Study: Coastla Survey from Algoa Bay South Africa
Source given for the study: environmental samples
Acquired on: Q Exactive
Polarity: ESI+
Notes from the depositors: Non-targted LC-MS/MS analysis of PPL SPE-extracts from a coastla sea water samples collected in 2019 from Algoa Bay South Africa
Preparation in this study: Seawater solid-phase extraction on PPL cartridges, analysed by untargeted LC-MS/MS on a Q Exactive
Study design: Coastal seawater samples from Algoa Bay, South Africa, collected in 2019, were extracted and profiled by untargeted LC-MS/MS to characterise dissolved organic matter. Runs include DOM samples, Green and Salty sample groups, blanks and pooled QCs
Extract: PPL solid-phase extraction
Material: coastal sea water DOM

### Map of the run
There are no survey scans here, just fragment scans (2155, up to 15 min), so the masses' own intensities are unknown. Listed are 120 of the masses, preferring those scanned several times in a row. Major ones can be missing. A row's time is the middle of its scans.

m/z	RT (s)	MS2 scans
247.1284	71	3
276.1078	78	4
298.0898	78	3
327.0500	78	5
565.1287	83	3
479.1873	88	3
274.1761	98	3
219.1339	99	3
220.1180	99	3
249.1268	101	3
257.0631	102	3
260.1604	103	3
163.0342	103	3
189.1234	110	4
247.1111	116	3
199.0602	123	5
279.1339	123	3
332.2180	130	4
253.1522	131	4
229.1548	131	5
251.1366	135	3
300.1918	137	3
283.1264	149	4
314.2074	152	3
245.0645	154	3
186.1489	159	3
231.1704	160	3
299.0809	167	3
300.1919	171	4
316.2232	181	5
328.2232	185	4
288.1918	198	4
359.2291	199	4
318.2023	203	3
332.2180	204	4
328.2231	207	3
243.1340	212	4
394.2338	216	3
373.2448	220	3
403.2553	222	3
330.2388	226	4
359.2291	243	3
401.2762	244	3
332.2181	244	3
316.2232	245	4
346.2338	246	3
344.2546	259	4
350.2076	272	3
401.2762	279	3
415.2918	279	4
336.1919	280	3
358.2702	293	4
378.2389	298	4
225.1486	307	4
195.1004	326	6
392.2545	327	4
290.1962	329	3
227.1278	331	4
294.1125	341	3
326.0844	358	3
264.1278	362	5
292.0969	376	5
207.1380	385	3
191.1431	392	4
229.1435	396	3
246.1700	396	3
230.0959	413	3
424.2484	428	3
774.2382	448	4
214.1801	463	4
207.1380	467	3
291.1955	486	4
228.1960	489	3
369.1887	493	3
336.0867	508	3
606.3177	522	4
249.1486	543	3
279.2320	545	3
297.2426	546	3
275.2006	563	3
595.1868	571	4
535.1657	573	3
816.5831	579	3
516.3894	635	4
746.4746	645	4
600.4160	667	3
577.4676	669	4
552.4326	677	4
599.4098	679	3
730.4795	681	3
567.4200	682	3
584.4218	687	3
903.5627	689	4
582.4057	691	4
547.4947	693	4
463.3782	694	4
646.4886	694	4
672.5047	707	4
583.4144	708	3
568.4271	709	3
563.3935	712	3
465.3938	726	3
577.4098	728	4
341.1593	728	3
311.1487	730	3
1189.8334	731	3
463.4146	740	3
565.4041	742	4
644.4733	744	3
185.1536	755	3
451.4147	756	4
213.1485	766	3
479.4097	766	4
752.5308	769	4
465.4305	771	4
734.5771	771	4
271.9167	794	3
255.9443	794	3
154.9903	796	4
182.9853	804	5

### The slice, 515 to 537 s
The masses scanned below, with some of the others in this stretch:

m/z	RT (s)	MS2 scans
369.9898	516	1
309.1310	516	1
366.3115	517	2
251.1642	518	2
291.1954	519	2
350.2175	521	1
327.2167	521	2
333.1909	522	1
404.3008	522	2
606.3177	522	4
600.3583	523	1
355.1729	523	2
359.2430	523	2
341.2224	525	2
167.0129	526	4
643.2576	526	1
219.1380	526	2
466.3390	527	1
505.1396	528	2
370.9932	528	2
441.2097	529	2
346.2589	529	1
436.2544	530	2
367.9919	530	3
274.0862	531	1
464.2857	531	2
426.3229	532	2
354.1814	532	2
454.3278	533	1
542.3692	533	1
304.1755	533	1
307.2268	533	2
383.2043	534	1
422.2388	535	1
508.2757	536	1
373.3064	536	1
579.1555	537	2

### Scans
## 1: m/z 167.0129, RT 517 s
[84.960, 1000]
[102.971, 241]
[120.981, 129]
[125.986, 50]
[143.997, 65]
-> Likely inorganic or metal-containing ion. Confidence 0.80.

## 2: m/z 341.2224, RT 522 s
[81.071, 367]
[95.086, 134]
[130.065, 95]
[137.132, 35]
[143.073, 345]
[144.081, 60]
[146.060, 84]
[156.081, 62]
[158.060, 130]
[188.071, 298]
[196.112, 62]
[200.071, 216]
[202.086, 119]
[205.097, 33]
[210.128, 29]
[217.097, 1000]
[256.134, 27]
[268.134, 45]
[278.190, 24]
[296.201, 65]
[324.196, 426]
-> [M+H]+ of C21H28N2O2; probably CC(C)=CCCC(C)=CCNC(Cc1c[nH]c2ccccc12)C(=O)O or a near isomer. Confidence 0.77.
Chance of each structure for C21H28N2O2 [M+H]+:
  CC(C)=CCCC(C)=CCNC(Cc1c[nH]c2ccccc12)C(=O)O: 0.13
  none of these: 0.87
Peak assignments:
  324.196 C21H26NO2+ loss of NH3
  296.201 C20H26NO+ loss of CH3NO
  268.134 C17H18NO2+ loss of C4H11N
  217.097 C12H13N2O2+
  202.086 C12H12NO2+
  200.071 C12H10NO2+
  196.112 C14H14N+
  188.071 C11H10NO2+
  158.060 C10H8NO+
  156.081 C11H10N+
  146.060 C9H8NO+
  144.081 C10H10N+
  143.073 C10H9N+•
  130.065 C9H8N+
  95.086 C7H11+
  81.071 C6H9+

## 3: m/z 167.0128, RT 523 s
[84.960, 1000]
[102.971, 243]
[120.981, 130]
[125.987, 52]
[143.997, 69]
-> Likely inorganic or metal-containing ion. Confidence 0.80.

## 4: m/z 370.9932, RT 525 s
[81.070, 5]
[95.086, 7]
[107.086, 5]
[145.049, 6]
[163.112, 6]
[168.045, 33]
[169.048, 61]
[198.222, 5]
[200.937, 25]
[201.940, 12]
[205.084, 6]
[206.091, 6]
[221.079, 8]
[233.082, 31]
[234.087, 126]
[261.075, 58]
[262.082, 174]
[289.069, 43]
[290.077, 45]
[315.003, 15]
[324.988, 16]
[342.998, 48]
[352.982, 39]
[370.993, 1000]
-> Neutral losses: H2O to 352.982, CO to 342.998. Formula: undetermined. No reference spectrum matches.

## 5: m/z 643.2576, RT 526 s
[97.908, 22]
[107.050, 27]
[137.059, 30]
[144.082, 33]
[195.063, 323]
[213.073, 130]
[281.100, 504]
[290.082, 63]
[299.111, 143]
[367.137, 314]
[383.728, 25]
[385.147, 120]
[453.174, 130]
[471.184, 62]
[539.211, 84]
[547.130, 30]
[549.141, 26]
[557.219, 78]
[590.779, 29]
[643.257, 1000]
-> [M+Na]+ of C28H44O15, probably CC(O)CC(=O)OC(C)CC(=O)OC(C)CC(=O)OC(C)CC(=O)OC(C)CC(=O)OC(C)CC(=O)OC(C)CC(=O)O. Confidence 0.79.
Chance of each structure for C28H44O15 [M+Na]+:
  CC(O)CC(=O)OC(C)CC(=O)OC(C)CC(=O)OC(C)CC(=O)OC(C)CC(=O)OC(C)CC(=O)OC(C)CC(=O)O: 0.79
  none of these: 0.21
Peak assignments:
  643.257 precursor
  539.211 C24H36NaO12+
  471.184 C20H32NaO11+
  453.174 C20H30NaO10+
  385.147 C16H26NaO9+
  367.137 C16H24NaO8+
  299.111 C12H20NaO7+
  281.100 C12H18NaO6+
  213.073 C8H14NaO5+
  195.063 C8H12NaO4+
  137.059 C8H9O2+
  107.050 C7H7O+

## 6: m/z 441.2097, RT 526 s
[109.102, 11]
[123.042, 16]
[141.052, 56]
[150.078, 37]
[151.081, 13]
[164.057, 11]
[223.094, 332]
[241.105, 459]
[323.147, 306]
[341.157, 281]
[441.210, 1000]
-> Likely formula C20H34O9 ([M+Na]+, ion C20H34NaO9+). Confidence 0.98.
Peak assignments:
  441.210 precursor
  341.157 C15H26NaO7+
  323.147 C15H24NaO6+
  241.105 C10H18NaO5+
  223.094 C10H16NaO4+
  141.052 C5H10NaO3+

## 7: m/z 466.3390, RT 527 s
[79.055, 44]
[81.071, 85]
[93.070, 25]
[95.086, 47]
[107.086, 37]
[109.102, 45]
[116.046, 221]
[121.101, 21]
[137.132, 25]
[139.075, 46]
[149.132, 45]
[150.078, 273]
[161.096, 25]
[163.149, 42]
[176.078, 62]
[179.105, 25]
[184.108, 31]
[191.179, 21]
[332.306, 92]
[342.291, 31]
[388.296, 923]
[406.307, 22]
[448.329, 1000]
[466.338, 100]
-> Tentative composition C24H44N5O4+. Confidence 0.83.
Peak assignments:
  466.338 precursor
  448.329 C24H42N5O3+ loss of H2O
  388.296 C23H38N3O2+ loss of CH6N2O2
  163.149 C12H19+
  150.078 C6H8N5+
  149.132 C11H17+
  139.075 C8H11O2+
  116.046 C3H6N3O2+
  109.102 C8H13+
  95.086 C7H11+
  81.071 C6H9+
  79.055 C6H7+

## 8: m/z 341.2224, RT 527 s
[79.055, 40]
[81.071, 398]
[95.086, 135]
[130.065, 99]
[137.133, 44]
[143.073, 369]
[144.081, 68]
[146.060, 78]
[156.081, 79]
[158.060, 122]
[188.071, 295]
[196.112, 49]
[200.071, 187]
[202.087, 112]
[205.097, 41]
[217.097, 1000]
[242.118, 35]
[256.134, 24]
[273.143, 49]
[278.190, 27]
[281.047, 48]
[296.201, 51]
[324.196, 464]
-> [M+H]+ of C21H28N2O2; probably CC(C)=CCCC(C)=CCNC(Cc1c[nH]c2ccccc12)C(=O)O or a near isomer. Confidence 0.77.
Chance of each structure for C21H28N2O2 [M+H]+:
  CC(C)=CCCC(C)=CCNC(Cc1c[nH]c2ccccc12)C(=O)O: 0.13
  none of these: 0.87
Peak assignments:
  324.196 C21H26NO2+ loss of NH3
  296.201 C20H26NO+ loss of CH3NO
  217.097 C12H13N2O2+
  205.097 C11H13N2O2+
  202.087 C12H12NO2+
  200.071 C12H10NO2+
  196.112 C14H14N+
  188.071 C11H10NO2+
  158.060 C10H8NO+
  156.081 C11H10N+
  146.060 C9H8NO+
  144.081 C10H10N+
  143.073 C10H9N+•
  137.133 C10H17+
  130.065 C9H8N+
  95.086 C7H11+
  81.071 C6H9+

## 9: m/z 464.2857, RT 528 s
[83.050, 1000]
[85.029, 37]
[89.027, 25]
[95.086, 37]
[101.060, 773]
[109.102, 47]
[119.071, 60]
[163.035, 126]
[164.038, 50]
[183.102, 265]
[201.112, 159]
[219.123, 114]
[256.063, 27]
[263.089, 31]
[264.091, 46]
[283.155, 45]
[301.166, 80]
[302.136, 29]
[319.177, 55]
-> Likely formula C22H38O9 ([M+NH4]+, ion C22H42NO9+). Confidence 0.87.
Peak assignments:
  301.166 C15H25O6+
  219.123 C10H19O5+
  201.112 C10H17O4+
  183.102 C10H15O3+
  119.071 C5H11O3+
  109.102 C8H13+
  101.060 C5H9O2+
  83.050 C5H7O+

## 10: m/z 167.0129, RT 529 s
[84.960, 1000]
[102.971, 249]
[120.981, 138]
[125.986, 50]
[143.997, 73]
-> Likely inorganic or metal-containing ion. Confidence 0.80.

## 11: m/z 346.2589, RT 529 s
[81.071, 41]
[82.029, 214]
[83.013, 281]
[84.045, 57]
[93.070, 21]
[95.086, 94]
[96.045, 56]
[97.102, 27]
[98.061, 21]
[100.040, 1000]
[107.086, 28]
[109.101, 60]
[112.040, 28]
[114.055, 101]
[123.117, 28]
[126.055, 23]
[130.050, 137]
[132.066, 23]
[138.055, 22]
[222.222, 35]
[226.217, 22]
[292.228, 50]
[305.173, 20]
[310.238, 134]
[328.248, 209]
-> Likely formula C18H35NO5 ([M+H]+, ion C18H36NO5+). Confidence 0.84.
Peak assignments:
  310.238 C18H32NO3+ loss of 2 H2O
  292.228 C18H30NO2+ loss of 3 H2O
  130.050 C5H8NO3+
  114.055 C5H8NO2+
  109.101 C8H13+
  100.040 C4H6NO2+
  96.045 C5H6NO+
  95.086 C7H11+
  84.045 C4H6NO+
  83.013 C4H3O2+
  82.029 C4H4NO+
  81.071 C6H9+

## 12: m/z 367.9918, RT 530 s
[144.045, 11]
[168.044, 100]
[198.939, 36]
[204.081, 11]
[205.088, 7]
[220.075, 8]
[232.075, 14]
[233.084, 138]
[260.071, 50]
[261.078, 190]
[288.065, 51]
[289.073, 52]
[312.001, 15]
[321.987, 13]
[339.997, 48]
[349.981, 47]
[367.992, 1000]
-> Likely formula C18H10BrNO3 ([M+H]+, ion C18H11BrNO3+). Confidence 1.00.
Chance of each structure for C18H10BrNO3 [M+H]+:
  3-[(6-bromo-4-oxochromen-3-yl)methylidene]-1H-indol-2-one, O=C1Nc2ccccc2C1=Cc1coc2ccc(Br)cc2c1=O: 0.24
  5-bromo-2-(3-hydroxyquinolin-2-yl)indene-1,3-dione, O=C1c2ccc(Br)cc2C(=O)C1c1nc2ccccc2cc1O: 0.12
  C.I. Disperse Yellow 64, O=C1c2ccccc2C(=O)C1c1nc2ccccc2c(Br)c1O: 0.03
  none of these: 0.61
Peak assignments:
  367.992 precursor
  349.981 C18H9BrNO2+ loss of H2O
  339.997 C17H11BrNO2+ loss of CO
  321.987 C17H9BrNO+ loss of CH2O2
  289.073 C18H11NO3+•
  288.065 C18H10NO3+ loss of HBr
  261.078 C17H11NO2+•
  260.071 C17H10NO2+
  233.084 C16H11NO+•
  232.075 C16H10NO+
  220.075 C15H10NO+
  204.081 C15H10N+
  198.939 C7H4BrO2+
  168.044 C11H6NO+
  144.045 C9H6NO+

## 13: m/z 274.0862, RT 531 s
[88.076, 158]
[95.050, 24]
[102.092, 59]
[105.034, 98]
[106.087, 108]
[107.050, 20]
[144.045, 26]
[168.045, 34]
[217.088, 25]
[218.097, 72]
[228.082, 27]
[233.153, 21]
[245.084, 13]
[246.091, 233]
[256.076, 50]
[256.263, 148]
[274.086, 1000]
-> Likely formula C18H11NO2 ([M+H]+, ion C18H12NO2+). Confidence 0.88.
Chance of each structure for C18H11NO2 [M+H]+:
  2-(1H-indol-3-yl)naphthalene-1,4-dione, O=C1C=C(c2c[nH]c3ccccc23)C(=O)c2ccccc21: 0.12
  1-phenyl-9H-carbazole-3,4-dione, O=C1C=C(c2ccccc2)c2[nH]c3ccccc3c2C1=O: 0.06
  Quinoline Yellow SS, O=C1c2ccccc2C(=O)C1c1ccc2ccccc2n1: 0.05
  O=C1C=C(c2ccccc2)C(=O)c2c1[nH]c1ccccc21 (in silico): 0.05
  none of these: 0.72
Peak assignments:
  274.086 precursor
  256.076 C18H10NO+ loss of H2O
  246.091 C17H12NO+ loss of CO
  228.082 C17H10N+ loss of CH2O2
  218.097 C16H12N+ loss of C2O2
  217.088 C16H11N+•
  168.045 C11H6NO+
  144.045 C9H6NO+
  105.034 C7H5O+

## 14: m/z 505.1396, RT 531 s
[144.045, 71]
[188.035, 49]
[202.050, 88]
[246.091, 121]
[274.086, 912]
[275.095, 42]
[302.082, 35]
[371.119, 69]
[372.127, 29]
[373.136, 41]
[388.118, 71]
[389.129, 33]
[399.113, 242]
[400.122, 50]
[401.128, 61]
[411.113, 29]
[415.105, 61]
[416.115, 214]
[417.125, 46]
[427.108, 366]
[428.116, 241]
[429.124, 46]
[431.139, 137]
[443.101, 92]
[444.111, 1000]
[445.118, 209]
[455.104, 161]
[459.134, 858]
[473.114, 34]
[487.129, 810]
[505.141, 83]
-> The ion is C30H21N2O6+. Confidence 0.93.
Peak assignments:
  505.141 precursor
  487.129 C30H19N2O5+ loss of H2O
  459.134 C29H19N2O4+ loss of CH2O2
  455.104 C29H15N2O4+
  445.118 C28H17N2O4+ loss of C2H4O2
  444.111 C28H16N2O4+•
  431.139 C28H19N2O3+ loss of C2H2O3
  429.124 C28H17N2O3+ loss of C2H4O3
  428.116 C28H16N2O3+•
  427.108 C28H15N2O3+ loss of C2H6O3
  417.125 C27H17N2O3+ loss of C3H4O3
  416.115 C27H16N2O3+•
  399.113 C27H15N2O2+
  371.119 C26H15N2O+
  274.086 C18H12NO2+
  246.091 C17H12NO+
  202.050 C11H8NO3+
  188.035 C10H6NO3+
  144.045 C9H6NO+

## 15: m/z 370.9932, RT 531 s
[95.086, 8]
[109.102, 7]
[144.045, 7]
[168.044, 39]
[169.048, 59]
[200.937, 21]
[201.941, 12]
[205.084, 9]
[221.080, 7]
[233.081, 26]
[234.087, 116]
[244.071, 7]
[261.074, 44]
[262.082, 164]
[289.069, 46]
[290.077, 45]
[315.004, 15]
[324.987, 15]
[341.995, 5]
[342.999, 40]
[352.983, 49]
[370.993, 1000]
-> Neutral losses: H2O to 352.983, CO to 342.999. Formula: undetermined. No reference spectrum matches.

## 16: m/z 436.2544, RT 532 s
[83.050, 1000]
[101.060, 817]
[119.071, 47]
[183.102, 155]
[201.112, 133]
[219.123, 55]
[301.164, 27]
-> Comes out with scan 6, and the two masses fit one molecule, C20H34O9, as [M+Na]+ there and [M+NH4]+ here. That would make the ion C20H38NO9+.
Peak assignments:
  219.123 C10H19O5+
  201.112 C10H17O4+
  183.102 C10H15O3+
  119.071 C5H11O3+
  101.060 C5H9O2+
  83.050 C5H7O+

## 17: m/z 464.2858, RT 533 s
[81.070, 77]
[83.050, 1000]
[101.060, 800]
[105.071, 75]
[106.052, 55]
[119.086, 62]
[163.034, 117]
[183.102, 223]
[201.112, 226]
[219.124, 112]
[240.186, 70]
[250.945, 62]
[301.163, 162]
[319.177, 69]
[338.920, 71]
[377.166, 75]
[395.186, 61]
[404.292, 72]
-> Likely formula C22H38O9 ([M+NH4]+, ion C22H42NO9+). Confidence 0.85.
Peak assignments:
  319.177 C15H27O7+
  201.112 C10H17O4+
  183.102 C10H15O3+
  119.086 C9H11+
  105.071 C8H9+
  101.060 C5H9O2+
  83.050 C5H7O+
  81.070 C6H9+

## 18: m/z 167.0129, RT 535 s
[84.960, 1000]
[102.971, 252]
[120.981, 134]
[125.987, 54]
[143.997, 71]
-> Likely inorganic or metal-containing ion. Confidence 0.80.

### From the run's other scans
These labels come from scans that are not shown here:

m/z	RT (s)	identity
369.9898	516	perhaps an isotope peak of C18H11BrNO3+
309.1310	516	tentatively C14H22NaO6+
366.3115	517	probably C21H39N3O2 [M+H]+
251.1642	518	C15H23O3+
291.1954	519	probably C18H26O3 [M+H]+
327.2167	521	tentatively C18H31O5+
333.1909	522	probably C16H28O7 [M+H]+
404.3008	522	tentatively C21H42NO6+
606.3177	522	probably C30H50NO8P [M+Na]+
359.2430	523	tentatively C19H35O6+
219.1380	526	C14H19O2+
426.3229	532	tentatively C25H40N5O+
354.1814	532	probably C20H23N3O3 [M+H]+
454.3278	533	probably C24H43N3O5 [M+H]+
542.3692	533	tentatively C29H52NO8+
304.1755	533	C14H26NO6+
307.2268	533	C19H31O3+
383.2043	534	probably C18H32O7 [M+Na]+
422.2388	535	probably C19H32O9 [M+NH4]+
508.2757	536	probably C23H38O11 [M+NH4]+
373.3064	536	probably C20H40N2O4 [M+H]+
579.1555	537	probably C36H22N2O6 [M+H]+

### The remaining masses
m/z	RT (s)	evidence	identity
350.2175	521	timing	probably [M+NH4]+ of the molecule that gives 333.1909 (C16H28O7)
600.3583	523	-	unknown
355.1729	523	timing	probably [M+Na]+ of the molecule that gives 333.1909 (C16H28O7)
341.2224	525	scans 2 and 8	likely CC(C)=CCCC(C)=CCNC(Cc1c[nH]c2ccccc12)C(=O)O or an isomer, C21H28N2O2 [M+H]+
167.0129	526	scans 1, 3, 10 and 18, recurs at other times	probably an inorganic or metal-containing ion (perhaps background, or a peak's tail)
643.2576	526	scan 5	likely CC(O)CC(=O)OC(C)CC(=O)OC(C)CC(=O)OC(C)CC(=O)OC(C)CC(=O)OC(C)CC(=O)OC(C)CC(=O)O, C28H44O15 [M+Na]+, usually a lab contaminant
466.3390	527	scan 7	tentatively C24H44N5O4+
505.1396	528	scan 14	C30H21N2O6+
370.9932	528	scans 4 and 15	unknown
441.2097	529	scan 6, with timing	probably [M+Na]+ of the molecule that gives 436.2544 (C20H34O9)
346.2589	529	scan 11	probably C18H35NO5 [M+H]+
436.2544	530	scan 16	probably C20H34O9 [M+NH4]+
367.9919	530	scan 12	probably C18H10BrNO3 [M+H]+
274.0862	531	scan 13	probably C18H11NO2 [M+H]+
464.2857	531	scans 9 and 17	probably C22H38O9 [M+NH4]+

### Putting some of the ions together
- At 522 s, 3 masses probably come from one molecule, C16H28O7: 333.1909 [M+H]+, 355.1729 [M+Na]+ and 350.2175 [M+NH4]+.
- At 530 s, 2 masses probably come from one molecule, C20H34O9: 436.2544 [M+NH4]+ and 441.2097 [M+Na]+.